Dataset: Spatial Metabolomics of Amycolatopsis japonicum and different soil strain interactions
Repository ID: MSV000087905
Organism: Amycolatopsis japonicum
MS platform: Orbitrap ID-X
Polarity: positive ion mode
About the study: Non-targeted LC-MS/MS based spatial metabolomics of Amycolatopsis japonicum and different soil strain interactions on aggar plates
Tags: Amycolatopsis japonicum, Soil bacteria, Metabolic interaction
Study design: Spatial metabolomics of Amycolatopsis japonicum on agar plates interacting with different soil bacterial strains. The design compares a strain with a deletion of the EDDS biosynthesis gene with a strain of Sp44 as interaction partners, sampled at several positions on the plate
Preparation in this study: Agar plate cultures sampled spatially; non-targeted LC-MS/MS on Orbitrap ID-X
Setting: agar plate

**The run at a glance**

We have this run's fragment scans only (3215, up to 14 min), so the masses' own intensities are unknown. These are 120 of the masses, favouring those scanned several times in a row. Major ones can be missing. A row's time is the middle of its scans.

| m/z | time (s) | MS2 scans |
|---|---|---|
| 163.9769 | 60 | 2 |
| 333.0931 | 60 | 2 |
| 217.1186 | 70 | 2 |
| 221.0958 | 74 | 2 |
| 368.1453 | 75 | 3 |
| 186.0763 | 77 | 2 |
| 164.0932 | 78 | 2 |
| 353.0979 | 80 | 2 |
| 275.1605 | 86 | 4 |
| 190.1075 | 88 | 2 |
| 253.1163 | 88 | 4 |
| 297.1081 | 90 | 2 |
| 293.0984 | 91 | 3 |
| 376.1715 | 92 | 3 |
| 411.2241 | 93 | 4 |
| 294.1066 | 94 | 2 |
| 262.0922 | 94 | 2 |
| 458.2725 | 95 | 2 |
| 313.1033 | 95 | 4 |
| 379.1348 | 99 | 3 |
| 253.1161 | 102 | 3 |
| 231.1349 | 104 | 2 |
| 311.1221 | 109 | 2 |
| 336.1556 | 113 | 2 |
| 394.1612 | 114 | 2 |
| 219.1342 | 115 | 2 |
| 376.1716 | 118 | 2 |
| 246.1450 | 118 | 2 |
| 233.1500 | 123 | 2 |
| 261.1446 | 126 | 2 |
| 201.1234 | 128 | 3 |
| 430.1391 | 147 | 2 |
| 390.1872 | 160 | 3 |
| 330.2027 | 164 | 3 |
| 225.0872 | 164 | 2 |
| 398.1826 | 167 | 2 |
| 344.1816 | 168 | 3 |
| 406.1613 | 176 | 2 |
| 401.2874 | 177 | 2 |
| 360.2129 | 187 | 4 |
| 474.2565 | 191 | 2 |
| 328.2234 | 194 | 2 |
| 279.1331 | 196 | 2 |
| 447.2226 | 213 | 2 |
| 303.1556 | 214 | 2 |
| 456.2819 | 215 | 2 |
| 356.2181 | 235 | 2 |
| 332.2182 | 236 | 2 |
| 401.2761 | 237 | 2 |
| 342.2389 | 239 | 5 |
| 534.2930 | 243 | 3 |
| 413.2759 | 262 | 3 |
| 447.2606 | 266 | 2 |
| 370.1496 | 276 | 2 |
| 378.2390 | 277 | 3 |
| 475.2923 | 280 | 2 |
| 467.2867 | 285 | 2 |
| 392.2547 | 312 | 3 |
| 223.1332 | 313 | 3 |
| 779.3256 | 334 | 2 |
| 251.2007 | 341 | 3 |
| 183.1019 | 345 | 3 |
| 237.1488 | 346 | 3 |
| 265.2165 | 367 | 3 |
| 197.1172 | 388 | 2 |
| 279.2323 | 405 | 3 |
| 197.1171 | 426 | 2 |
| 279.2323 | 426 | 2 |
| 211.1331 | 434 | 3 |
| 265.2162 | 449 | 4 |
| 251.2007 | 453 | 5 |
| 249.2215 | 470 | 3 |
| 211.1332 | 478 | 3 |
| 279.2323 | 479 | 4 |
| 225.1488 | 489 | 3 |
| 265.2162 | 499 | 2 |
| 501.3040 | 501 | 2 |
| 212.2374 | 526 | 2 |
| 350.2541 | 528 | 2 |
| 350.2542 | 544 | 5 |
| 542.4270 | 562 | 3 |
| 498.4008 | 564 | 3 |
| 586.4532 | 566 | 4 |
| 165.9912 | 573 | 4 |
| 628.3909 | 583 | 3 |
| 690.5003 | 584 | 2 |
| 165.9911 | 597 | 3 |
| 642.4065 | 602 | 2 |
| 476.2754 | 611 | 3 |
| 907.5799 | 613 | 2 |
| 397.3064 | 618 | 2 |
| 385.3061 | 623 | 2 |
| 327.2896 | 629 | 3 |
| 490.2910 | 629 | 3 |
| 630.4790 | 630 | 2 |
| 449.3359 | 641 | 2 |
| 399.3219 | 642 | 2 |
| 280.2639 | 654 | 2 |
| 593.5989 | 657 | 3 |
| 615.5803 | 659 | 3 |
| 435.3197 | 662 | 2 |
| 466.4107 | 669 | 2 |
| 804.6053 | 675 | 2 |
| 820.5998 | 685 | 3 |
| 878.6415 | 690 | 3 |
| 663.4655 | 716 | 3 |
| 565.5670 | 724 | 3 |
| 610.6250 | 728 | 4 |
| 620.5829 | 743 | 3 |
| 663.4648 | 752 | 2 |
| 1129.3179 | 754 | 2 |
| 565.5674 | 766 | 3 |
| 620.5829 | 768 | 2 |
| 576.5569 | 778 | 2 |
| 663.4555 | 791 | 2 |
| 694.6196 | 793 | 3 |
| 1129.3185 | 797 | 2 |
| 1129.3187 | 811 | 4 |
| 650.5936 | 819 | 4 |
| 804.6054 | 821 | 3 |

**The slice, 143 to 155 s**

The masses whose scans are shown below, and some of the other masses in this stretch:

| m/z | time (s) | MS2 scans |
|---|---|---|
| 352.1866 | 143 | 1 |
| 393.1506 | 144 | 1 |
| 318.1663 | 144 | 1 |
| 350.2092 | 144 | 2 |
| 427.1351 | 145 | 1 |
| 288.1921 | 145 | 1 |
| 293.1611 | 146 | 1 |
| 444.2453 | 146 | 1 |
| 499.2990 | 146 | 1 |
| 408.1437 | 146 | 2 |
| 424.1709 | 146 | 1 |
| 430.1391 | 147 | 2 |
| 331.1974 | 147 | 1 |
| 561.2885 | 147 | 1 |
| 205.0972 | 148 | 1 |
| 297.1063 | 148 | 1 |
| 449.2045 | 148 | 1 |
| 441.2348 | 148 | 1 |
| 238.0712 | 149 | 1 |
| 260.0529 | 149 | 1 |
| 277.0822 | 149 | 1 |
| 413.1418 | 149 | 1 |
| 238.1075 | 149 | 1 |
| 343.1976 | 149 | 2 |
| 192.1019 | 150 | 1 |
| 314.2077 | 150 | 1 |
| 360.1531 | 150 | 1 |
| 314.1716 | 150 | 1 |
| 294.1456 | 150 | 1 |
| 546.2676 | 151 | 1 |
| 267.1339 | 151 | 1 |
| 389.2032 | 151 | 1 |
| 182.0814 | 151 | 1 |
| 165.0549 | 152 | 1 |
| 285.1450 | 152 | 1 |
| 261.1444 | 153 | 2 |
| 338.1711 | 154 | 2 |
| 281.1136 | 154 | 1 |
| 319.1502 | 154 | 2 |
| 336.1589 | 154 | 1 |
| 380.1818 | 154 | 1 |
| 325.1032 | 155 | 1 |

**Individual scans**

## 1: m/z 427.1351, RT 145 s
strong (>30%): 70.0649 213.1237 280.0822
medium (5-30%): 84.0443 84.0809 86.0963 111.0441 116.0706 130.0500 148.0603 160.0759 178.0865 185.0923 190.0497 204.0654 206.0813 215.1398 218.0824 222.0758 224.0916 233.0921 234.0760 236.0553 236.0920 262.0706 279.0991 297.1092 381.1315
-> C18H23N2O10+; most likely C18H22N2O10 as [M+H]+. No structure assigned. (p = 0.85). Likely class: Carboxylic acids and derivatives.
Peak formulas, by exact mass: m/z 70.0649 C4H8N+; m/z 84.0443 C4H6NO+; m/z 84.0809 C5H10N+; m/z 86.0963 C5H12N+; m/z 111.0441 C6H7O2+; m/z 116.0706 C5H10NO2+; m/z 130.0500 C5H8NO3+; m/z 148.0603 C5H10NO4+; m/z 160.0759 C10H10NO+; m/z 178.0865 C10H12NO2+; m/z 185.0923 C8H13N2O3+; m/z 190.0497 C10H8NO3+; m/z 204.0654 C11H10NO3+; m/z 206.0813 C11H12NO3+; m/z 213.1237 C10H17N2O3+; m/z 215.1398 C10H19N2O3+; m/z 222.0758 C11H12NO4+; m/z 224.0916 C11H14NO4+; m/z 233.0921 C12H13N2O3+ (loss of C6H10O7); m/z 234.0760 C12H12NO4+ (loss of C6H11NO6); m/z 236.0553 C11H10NO5+ (loss of C7H13NO5); m/z 236.0920 C12H14NO4+ (loss of C6H9NO6); m/z 262.0706 C13H12NO5+ (loss of C5H11NO5); m/z 280.0822 C13H14NO6+ (loss of C5H9NO4)

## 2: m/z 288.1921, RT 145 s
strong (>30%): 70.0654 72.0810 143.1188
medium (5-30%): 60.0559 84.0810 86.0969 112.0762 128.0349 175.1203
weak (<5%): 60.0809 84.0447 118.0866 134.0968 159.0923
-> C13H26N3O4+; most likely C13H25N3O4 as [M+H]+. No structure assigned. (p = 0.96).
Peak formulas, by exact mass: m/z 60.0809 C3H10N+; m/z 70.0654 C4H8N+; m/z 72.0810 C4H10N+; m/z 84.0810 C5H10N+; m/z 86.0969 C5H12N+; m/z 112.0762 C6H10NO+ (loss of C7H16N2O3); m/z 128.0349 C5H6NO3+ (loss of C8H20N2O); m/z 143.1188 C7H15N2O+ (loss of C6H11NO3)

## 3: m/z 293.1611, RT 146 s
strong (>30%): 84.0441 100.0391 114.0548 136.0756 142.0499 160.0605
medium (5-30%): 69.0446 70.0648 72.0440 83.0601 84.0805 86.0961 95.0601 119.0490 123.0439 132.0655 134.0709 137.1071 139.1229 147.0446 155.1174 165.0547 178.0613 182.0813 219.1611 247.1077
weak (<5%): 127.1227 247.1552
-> Tentative composition C14H21N4O3+. Another ion of the same compound would help confirm this. (p = 0.81).
Peak formulas, by exact mass: m/z 69.0446 C3H5N2+; m/z 70.0648 C4H8N+; m/z 72.0440 C3H6NO+; m/z 83.0601 C4H7N2+; m/z 84.0441 C4H6NO+; m/z 84.0805 C5H10N+; m/z 86.0961 C5H12N+; m/z 95.0601 C5H7N2+ (loss of C9H14N2O3); m/z 100.0391 C4H6NO2+ (loss of C10H15N3O); m/z 114.0548 C5H8NO2+ (loss of C9H13N3O); m/z 119.0490 C8H7O+ (loss of C6H14N4O2); m/z 123.0439 C7H7O2+ (loss of C7H14N4O); m/z 127.1227 C7H15N2+ (loss of C7H6N2O3); m/z 132.0655 C5H10NO3+ (loss of C9H11N3); m/z 134.0709 C7H8N3+ (loss of C7H13NO3); m/z 136.0756 C8H10NO+ (loss of C6H11N3O2); m/z 137.1071 C8H13N2+ (loss of C6H8N2O3); m/z 139.1229 C8H15N2+ (loss of C6H6N2O3); m/z 142.0499 C6H8NO3+ (loss of C8H13N3); m/z 147.0446 C9H7O2+ (loss of C5H14N4O); m/z 155.1174 C8H15N2O+ (loss of C6H6N2O2); m/z 165.0547 C9H9O3+ (loss of C5H12N4); m/z 178.0613 C8H8N3O2+ (loss of C6H13NO); m/z 182.0813 C9H12NO3+ (loss of C5H9N3); m/z 219.1611 C12H19N4+ (loss of C2H2O3); m/z 247.1077 C13H15N2O3+ (loss of CH6N2); m/z 247.1552 C13H19N4O+ (loss of CH2O2)

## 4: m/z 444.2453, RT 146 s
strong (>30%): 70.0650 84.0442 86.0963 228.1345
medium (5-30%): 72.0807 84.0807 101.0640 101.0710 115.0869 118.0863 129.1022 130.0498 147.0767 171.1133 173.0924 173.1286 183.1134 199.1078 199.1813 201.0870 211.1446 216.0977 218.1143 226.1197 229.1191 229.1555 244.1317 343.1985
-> Tentative composition C19H34N5O7+. (p = 0.57).
Peak formulas, by exact mass: m/z 70.0650 C4H8N+; m/z 72.0807 C4H10N+; m/z 84.0442 C4H6NO+; m/z 84.0807 C5H10N+; m/z 86.0963 C5H12N+; m/z 101.0710 C4H9N2O+; m/z 115.0869 C5H11N2O+; m/z 118.0863 C5H12NO2+; m/z 129.1022 C6H13N2O+; m/z 130.0498 C5H8NO3+; m/z 147.0767 C5H11N2O3+; m/z 171.1133 C8H15N2O2+; m/z 173.0924 C7H13N2O3+; m/z 173.1286 C8H17N2O2+; m/z 183.1134 C9H15N2O2+; m/z 199.1078 C9H15N2O3+; m/z 199.1813 C11H23N2O+; m/z 201.0870 C8H13N2O4+; m/z 211.1446 C11H19N2O2+; m/z 216.0977 C8H14N3O4+; m/z 218.1143 C8H16N3O4+; m/z 226.1197 C12H18O4+•; m/z 228.1345 C10H18N3O3+; m/z 229.1191 C10H17N2O4+; m/z 229.1555 C11H21N2O3+

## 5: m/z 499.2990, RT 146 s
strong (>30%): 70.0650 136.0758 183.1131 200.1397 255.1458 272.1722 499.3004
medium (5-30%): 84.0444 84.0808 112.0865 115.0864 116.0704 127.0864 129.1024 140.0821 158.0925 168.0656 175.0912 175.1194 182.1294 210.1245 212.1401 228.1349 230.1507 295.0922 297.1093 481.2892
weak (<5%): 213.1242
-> C21H39N8O6+; most likely C21H38N8O6 as [M+H]+. No structure assigned. (p = 0.87). Likely class: Polypeptides.
Peak formulas, by exact mass: m/z 70.0650 C4H8N+; m/z 84.0444 C4H6NO+; m/z 84.0808 C5H10N+; m/z 112.0865 C5H10N3+; m/z 115.0864 C5H11N2O+; m/z 116.0704 C5H10NO2+; m/z 127.0864 C6H11N2O+; m/z 129.1024 C6H13N2O+; m/z 136.0758 C8H10NO+; m/z 140.0821 C6H10N3O+; m/z 158.0925 C6H12N3O2+; m/z 168.0656 C8H10NO3+; m/z 175.1194 C6H15N4O2+; m/z 182.1294 C9H16N3O+; m/z 183.1131 C9H15N2O2+; m/z 200.1397 C9H18N3O2+; m/z 212.1401 C10H18N3O2+; m/z 213.1242 C10H17N2O3+; m/z 228.1349 C10H18N3O3+; m/z 230.1507 C10H20N3O3+; m/z 255.1458 C11H19N4O3+; m/z 272.1722 C11H22N5O3+; m/z 295.0922 C13H15N2O6+; m/z 481.2892 C21H37N8O5+ (loss of H2O); m/z 499.3004 precursor

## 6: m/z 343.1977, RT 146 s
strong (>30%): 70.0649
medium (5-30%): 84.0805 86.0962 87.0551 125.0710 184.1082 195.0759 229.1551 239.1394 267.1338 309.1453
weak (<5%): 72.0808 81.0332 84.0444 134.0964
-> Tentatively Asn-Pro-Ile, CCC(C)C(NC(=O)C1CCCN1C(=O)C(N)CC(N)=O)C(=O)O or a related isomer (C15H26N4O5, [M+H]+). (p = 0.52).
Peak formulas, by exact mass: m/z 70.0649 C4H8N+; m/z 72.0808 C4H10N+; m/z 84.0805 C5H10N+; m/z 86.0962 C5H12N+; m/z 87.0551 C3H7N2O+; m/z 125.0710 C6H9N2O+; m/z 184.1082 C8H14N3O2+ (loss of C7H13NO3); m/z 195.0759 C9H11N2O3+ (loss of C6H16N2O2); m/z 229.1551 C11H21N2O3+ (loss of C4H6N2O2); m/z 239.1394 C12H19N2O3+ (loss of C3H8N2O2); m/z 267.1338 C13H19N2O4+ (loss of C2H8N2O)
Chance of each structure for C15H26N4O5 [M+H]+: Asn-Pro-Ile, CCC(C)C(NC(=O)C1CCCN1C(=O)C(N)CC(N)=O)C(=O)O: 14%; Asn-Pro-Leu, CC(C)CC(NC(=O)C1CCCN1C(=O)C(N)CC(N)=O)C(=O)O: 8%; not listed: 78%

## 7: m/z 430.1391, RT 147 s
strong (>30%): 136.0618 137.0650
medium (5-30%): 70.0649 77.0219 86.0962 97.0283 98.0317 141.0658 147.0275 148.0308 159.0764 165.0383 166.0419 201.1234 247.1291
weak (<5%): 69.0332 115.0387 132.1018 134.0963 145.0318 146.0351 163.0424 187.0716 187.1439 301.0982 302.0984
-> C16H24N5O7S+; most likely C16H23N5O7S as [M+H]+. No structure assigned. A better scan would help confirm this. (p = 0.84).
Peak formulas, by exact mass: m/z 70.0649 C4H8N+; m/z 86.0962 C5H12N+; m/z 97.0283 C5H5O2+; m/z 132.1018 C6H14NO2+; m/z 136.0618 C5H6N5+; m/z 141.0658 C6H9N2O2+; m/z 159.0764 C6H11N2O3+; m/z 187.0716 C7H11N2O4+; m/z 187.1439 C9H19N2O2+; m/z 201.1234 C9H17N2O3+; m/z 247.1291 C10H19N2O5+ (loss of C6H5N3O2S)
Chance of each structure for C16H23N5O7S [M+H]+: CSCC1OC(n2cnc3c(NC4OC(CO)C(O)C4O)ncnc32)C(O)C1O (in silico): 16%; not listed: 84%

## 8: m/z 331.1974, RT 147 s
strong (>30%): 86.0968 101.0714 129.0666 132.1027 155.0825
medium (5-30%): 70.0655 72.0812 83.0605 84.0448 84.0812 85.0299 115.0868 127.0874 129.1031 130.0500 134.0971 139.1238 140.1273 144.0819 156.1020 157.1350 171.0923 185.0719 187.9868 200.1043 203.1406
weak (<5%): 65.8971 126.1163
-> Tentative composition C14H27N4O5+. (p = 0.76).
Peak formulas, by exact mass: m/z 70.0655 C4H8N+; m/z 72.0812 C4H10N+; m/z 83.0605 C4H7N2+; m/z 84.0448 C4H6NO+; m/z 84.0812 C5H10N+; m/z 86.0968 C5H12N+; m/z 101.0714 C4H9N2O+; m/z 115.0868 C5H11N2O+; m/z 127.0874 C6H11N2O+; m/z 129.0666 C5H9N2O2+; m/z 129.1031 C6H13N2O+; m/z 130.0500 C5H8NO3+; m/z 132.1027 C6H14NO2+ (loss of C8H13N3O3); m/z 134.0971 C9H12N+ (loss of C5H15N3O5); m/z 139.1238 C8H15N2+ (loss of C6H12N2O5); m/z 156.1020 C8H14NO2+ (loss of C6H13N3O3); m/z 171.0923 C11H11N2+; m/z 203.1406 C12H17N3+•
Chance of each structure for C14H26N4O5 [M+H]+: Ala-Gln-Ile, CCC(C)C(NC(=O)C(CCC(N)=O)NC(=O)C(C)N)C(=O)O: 8%; Gln-Ala-Leu, CC(C)CC(NC(=O)C(C)NC(=O)C(N)CCC(N)=O)C(=O)O: 8%; Gln-Ala-Ile, CCC(C)C(NC(=O)C(C)NC(=O)C(N)CCC(N)=O)C(=O)O: 6%; CC(C)CC(NC(=O)C(C)NC(=O)C(C)NC(=O)CN)C(=O)O (in silico): 4%; not listed: 74%

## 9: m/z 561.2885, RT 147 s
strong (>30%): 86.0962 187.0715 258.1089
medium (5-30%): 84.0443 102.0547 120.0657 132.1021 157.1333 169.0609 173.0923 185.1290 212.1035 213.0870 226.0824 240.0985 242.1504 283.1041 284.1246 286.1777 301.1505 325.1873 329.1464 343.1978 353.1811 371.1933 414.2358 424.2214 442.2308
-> By mass alone: 173.0923 C7H13N2O3+, 169.0609 C7H9N2O3+, 157.1333 C8H17N2O+, 132.1021 C6H14NO2+, 120.0657 C4H10NO3+, 102.0547 C4H8NO2+, 86.0962 C5H12N+, 84.0443 C4H6NO+. Often a marker: 86.0962 (leucine or isoleucine immonium); isomers are possible.

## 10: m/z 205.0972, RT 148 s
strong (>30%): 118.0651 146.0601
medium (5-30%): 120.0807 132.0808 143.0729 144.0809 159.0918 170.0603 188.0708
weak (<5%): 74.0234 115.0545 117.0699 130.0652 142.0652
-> C11H13N2O2+; most likely C11H12N2O2 as [M+H]+. No structure assigned. (p = 0.98). Likely class: Indoles and derivatives.
Peak formulas, by exact mass: m/z 117.0699 C9H9+ (loss of C2H4N2O2); m/z 118.0651 C8H8N+ (loss of C3H5NO2); m/z 120.0807 C8H10N+ (loss of C3H3NO2); m/z 132.0808 C9H10N+ (loss of C2H3NO2); m/z 142.0652 C10H8N+ (loss of CH5NO2); m/z 144.0809 C10H10N+ (loss of CH3NO2); m/z 146.0601 C9H8NO+ (loss of C2H5NO); m/z 159.0918 C10H11N2+ (loss of CH2O2); m/z 170.0603 C11H8NO+ (loss of H2O + NH3); m/z 188.0708 C11H10NO2+ (loss of NH3)

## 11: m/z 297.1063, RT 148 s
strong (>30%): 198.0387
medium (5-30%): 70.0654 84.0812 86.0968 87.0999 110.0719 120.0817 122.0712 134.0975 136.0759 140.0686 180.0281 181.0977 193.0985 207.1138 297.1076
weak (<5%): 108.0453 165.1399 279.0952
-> By mass alone: 136.0759 C8H10NO+, 122.0712 C6H8N3+, 86.0968 C5H12N+, 84.0812 C5H10N+, 70.0654 C4H8N+. Often a marker: 86.0968 (leucine or isoleucine immonium), 70.0654 (proline immonium); isomers are possible.

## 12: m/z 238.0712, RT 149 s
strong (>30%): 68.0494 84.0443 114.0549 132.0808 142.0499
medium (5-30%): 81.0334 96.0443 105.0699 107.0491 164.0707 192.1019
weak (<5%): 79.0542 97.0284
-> Tentatively O=C(CN1C(=O)CCC1C(=O)O)c1ccco1 (C11H11NO5, [M+H]+). (p = 0.53). Likely class: Carboxylic acids and derivatives.
Peak formulas, by exact mass: m/z 68.0494 C4H6N+ (loss of C7H6O5); m/z 81.0334 C5H5O+ (loss of C6H7NO4); m/z 84.0443 C4H6NO+ (loss of C7H6O4); m/z 96.0443 C5H6NO+ (loss of C6H6O4); m/z 105.0699 C8H9+ (loss of C3H3NO5); m/z 107.0491 C7H7O+ (loss of C4H5NO4); m/z 114.0549 C5H8NO2+ (loss of C6H4O3); m/z 132.0808 C9H10N+ (loss of C2H2O5); m/z 142.0499 C6H8NO3+ (loss of C5H4O2); m/z 164.0707 C9H10NO2+ (loss of C2H2O3)
Chance of each structure for C11H11NO5 [M+H]+: O=C(CN1C(=O)CCC1C(=O)O)c1ccco1: 53%; not listed: 47%

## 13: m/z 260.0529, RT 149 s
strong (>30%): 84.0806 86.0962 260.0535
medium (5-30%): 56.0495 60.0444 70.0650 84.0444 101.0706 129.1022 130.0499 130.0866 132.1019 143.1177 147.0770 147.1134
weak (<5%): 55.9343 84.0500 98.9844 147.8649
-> Appears at about the same time as scan 12, and the two masses fit one molecule, C11H11NO5, as [M+H]+ there and [M+Na]+ here. The ion is then C11H11NNaO5+.

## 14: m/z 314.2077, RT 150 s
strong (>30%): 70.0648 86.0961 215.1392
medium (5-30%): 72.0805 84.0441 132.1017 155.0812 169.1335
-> C15H28N3O4+; most likely C15H27N3O4 as [M+H]+. No structure assigned. (p = 0.77).
Peak formulas, by exact mass: m/z 70.0648 C4H8N+; m/z 72.0805 C4H10N+; m/z 84.0441 C4H6NO+; m/z 86.0961 C5H12N+; m/z 132.1017 C6H14NO2+ (loss of C9H14N2O2); m/z 155.0812 C7H11N2O2+ (loss of C8H17NO2); m/z 169.1335 C9H17N2O+ (loss of C6H11NO3); m/z 215.1392 C10H19N2O3+ (loss of C5H9NO)

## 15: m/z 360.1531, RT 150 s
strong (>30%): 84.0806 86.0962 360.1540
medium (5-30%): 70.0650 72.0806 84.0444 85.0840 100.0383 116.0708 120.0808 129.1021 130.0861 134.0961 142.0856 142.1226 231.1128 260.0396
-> Tentative composition C16H23N3NaO5+. Another ion of the same compound would help confirm this. (p = 0.74).
Peak formulas, by exact mass: m/z 70.0650 C4H8N+; m/z 72.0806 C4H10N+; m/z 84.0444 C4H6NO+; m/z 84.0806 C5H10N+; m/z 86.0962 C5H12N+; m/z 100.0383 C4H6NO2+; m/z 116.0708 C5H10NO2+; m/z 120.0808 C8H10N+; m/z 129.1021 C6H13N2O+; m/z 130.0861 C6H12NO2+; m/z 134.0961 C9H12N+; m/z 142.0856 C7H12NO2+; m/z 142.1226 C8H16NO+; m/z 231.1128 C13H15N2O2+ (loss of C3H8NNaO3); m/z 260.0396 C10H9N2NaO5+•; m/z 360.1540 precursor

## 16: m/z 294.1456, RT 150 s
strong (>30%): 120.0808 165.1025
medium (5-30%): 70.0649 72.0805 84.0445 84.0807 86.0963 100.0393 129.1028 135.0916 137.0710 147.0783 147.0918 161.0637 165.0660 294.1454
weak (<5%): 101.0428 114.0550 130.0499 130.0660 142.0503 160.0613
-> Tentative composition C14H20N3O4+. (p = 0.51).
Peak formulas, by exact mass: m/z 70.0649 C4H8N+; m/z 72.0805 C4H10N+; m/z 84.0445 C4H6NO+; m/z 84.0807 C5H10N+; m/z 86.0963 C5H12N+; m/z 100.0393 C4H6NO2+ (loss of C10H14N2O2); m/z 114.0550 C5H8NO2+ (loss of C9H12N2O2); m/z 120.0808 C8H10N+ (loss of C6H10N2O4); m/z 129.1028 C6H13N2O+ (loss of C8H7NO3); m/z 135.0916 C8H11N2+ (loss of C6H9NO4); m/z 137.0710 C7H9N2O+ (loss of C7H11NO3); m/z 142.0503 C6H8NO3+ (loss of C8H12N2O); m/z 147.0918 C9H11N2+ (loss of C5H9NO4); m/z 160.0613 C6H10NO4+ (loss of C8H10N2); m/z 165.0660 C8H9N2O2+ (loss of C6H11NO2); m/z 165.1025 C9H13N2O+ (loss of C5H7NO3); m/z 294.1454 precursor

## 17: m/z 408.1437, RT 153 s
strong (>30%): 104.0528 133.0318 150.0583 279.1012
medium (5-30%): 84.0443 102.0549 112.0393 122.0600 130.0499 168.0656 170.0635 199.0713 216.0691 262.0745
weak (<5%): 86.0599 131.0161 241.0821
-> Tentatively gamma-Glutamyl-gamma-glutamyl-methionine, CSCCC(NC(=O)CCC(NC(=O)CCC(N)C(=O)O)C(=O)O)C(=O)O (C15H25N3O8S, [M+H]+). (p = 0.53). Likely class: Carboxylic acids and derivatives.
Peak formulas, by exact mass: m/z 84.0443 C4H6NO+; m/z 102.0549 C4H8NO2+; m/z 104.0528 C4H10NS+; m/z 112.0393 C5H6NO2+; m/z 122.0600 C7H8NO+; m/z 130.0499 C5H8NO3+; m/z 133.0318 C5H9O2S+; m/z 150.0583 C5H12NO2S+; m/z 168.0656 C8H10NO3+; m/z 170.0635 C8H12NOS+; m/z 199.0713 C8H11N2O4+; m/z 216.0691 C9H14NO3S+ (loss of C6H12N2O5); m/z 262.0745 C10H16NO5S+ (loss of C5H10N2O3); m/z 279.1012 C10H19N2O5S+ (loss of C5H7NO3)
Chance of each structure for C15H25N3O8S [M+H]+: gamma-Glutamyl-gamma-glutamyl-methionine, CSCCC(NC(=O)CCC(NC(=O)CCC(N)C(=O)O)C(=O)O)C(=O)O: 53%; not listed: 47%

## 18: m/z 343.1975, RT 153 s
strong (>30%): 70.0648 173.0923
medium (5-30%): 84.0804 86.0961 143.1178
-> C15H27N4O5+; most likely C15H26N4O5 as [M+H]+. No structure assigned. (p = 1.00).
Peak formulas, by exact mass: m/z 70.0648 C4H8N+; m/z 84.0804 C5H10N+; m/z 86.0961 C5H12N+; m/z 143.1178 C7H15N2O+; m/z 173.0923 C7H13N2O3+ (loss of C8H14N2O2)
Chance of each structure for C15H26N4O5 [M+H]+: CC(C)CC(NC(=O)CN)C(=O)N1CCCC1C(=O)NCC(=O)O (in silico): 9%; CCC(C)C(NC(=O)CN)C(=O)N1CCCC1C(=O)NCC(=O)O (in silico): 4%; not listed: 87%

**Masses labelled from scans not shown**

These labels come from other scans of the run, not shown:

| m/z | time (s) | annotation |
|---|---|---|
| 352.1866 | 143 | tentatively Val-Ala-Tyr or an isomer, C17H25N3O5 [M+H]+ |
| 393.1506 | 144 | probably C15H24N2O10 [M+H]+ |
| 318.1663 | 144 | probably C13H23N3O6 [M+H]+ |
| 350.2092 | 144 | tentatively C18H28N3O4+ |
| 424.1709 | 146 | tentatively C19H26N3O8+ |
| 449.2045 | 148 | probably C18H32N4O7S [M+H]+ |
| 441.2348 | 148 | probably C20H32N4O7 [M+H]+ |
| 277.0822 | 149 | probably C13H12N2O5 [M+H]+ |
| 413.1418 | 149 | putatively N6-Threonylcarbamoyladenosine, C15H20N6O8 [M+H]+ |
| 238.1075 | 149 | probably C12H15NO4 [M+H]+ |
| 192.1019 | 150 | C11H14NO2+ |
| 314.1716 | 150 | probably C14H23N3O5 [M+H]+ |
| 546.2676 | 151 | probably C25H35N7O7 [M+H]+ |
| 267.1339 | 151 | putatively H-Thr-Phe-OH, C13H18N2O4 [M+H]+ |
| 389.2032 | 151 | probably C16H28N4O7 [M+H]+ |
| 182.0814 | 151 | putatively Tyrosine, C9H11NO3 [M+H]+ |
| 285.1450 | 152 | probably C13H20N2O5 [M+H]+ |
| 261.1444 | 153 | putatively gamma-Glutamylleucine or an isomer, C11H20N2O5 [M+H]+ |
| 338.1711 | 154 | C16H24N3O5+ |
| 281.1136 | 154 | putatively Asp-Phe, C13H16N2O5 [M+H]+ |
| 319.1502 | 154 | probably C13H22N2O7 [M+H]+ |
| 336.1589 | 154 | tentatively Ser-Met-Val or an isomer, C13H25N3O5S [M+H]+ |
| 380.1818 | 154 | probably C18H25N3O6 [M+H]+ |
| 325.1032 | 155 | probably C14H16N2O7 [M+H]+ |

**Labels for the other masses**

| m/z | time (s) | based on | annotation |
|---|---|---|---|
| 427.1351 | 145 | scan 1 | probably C18H22N2O10 [M+H]+ |
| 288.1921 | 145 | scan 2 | probably C13H25N3O4 [M+H]+ |
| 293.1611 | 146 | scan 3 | tentatively C14H21N4O3+ |
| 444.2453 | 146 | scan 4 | tentatively C19H34N5O7+ |
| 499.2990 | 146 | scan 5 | probably C21H38N8O6 [M+H]+ |
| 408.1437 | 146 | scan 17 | tentatively gamma-Glutamyl-gamma-glutamyl-methionine, C15H25N3O8S [M+H]+ |
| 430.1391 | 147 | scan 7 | probably C16H23N5O7S [M+H]+ |
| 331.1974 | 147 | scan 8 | tentatively C14H27N4O5+ |
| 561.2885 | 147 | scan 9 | unknown |
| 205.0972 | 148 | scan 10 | probably C11H12N2O2 [M+H]+ |
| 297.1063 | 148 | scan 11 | unknown |
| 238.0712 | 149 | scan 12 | tentatively O=C(CN1C(=O)CCC1C(=O)O)c1ccco1, C11H11NO5 [M+H]+ |
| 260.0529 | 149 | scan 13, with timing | probably [M+Na]+ of the molecule that gives 238.0712 (tentatively O=C(CN1C(=O)CCC1C(=O)O)c1ccco1) |
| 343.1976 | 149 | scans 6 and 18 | tentatively Asn-Pro-Ile or an isomer, C15H26N4O5 [M+H]+ |
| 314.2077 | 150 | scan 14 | probably C15H27N3O4 [M+H]+ |
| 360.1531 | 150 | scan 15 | tentatively C16H23N3NaO5+ |
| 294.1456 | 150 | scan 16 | tentatively C14H20N3O4+ |
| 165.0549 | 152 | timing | probably [M+H-NH3]+ of the molecule that gives 182.0814 (putatively Tyrosine) |

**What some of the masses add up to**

- At 149 s, 2 masses probably come from one molecule, tentatively O=C(CN1C(=O)CCC1C(=O)O)c1ccco1 (C11H11NO5): 238.0712 [M+H]+ and 260.0529 [M+Na]+.
- At 151 s, 2 masses probably come from one molecule, putatively Tyrosine (C9H11NO3): 182.0814 [M+H]+ and 165.0549 [M+H-NH3]+.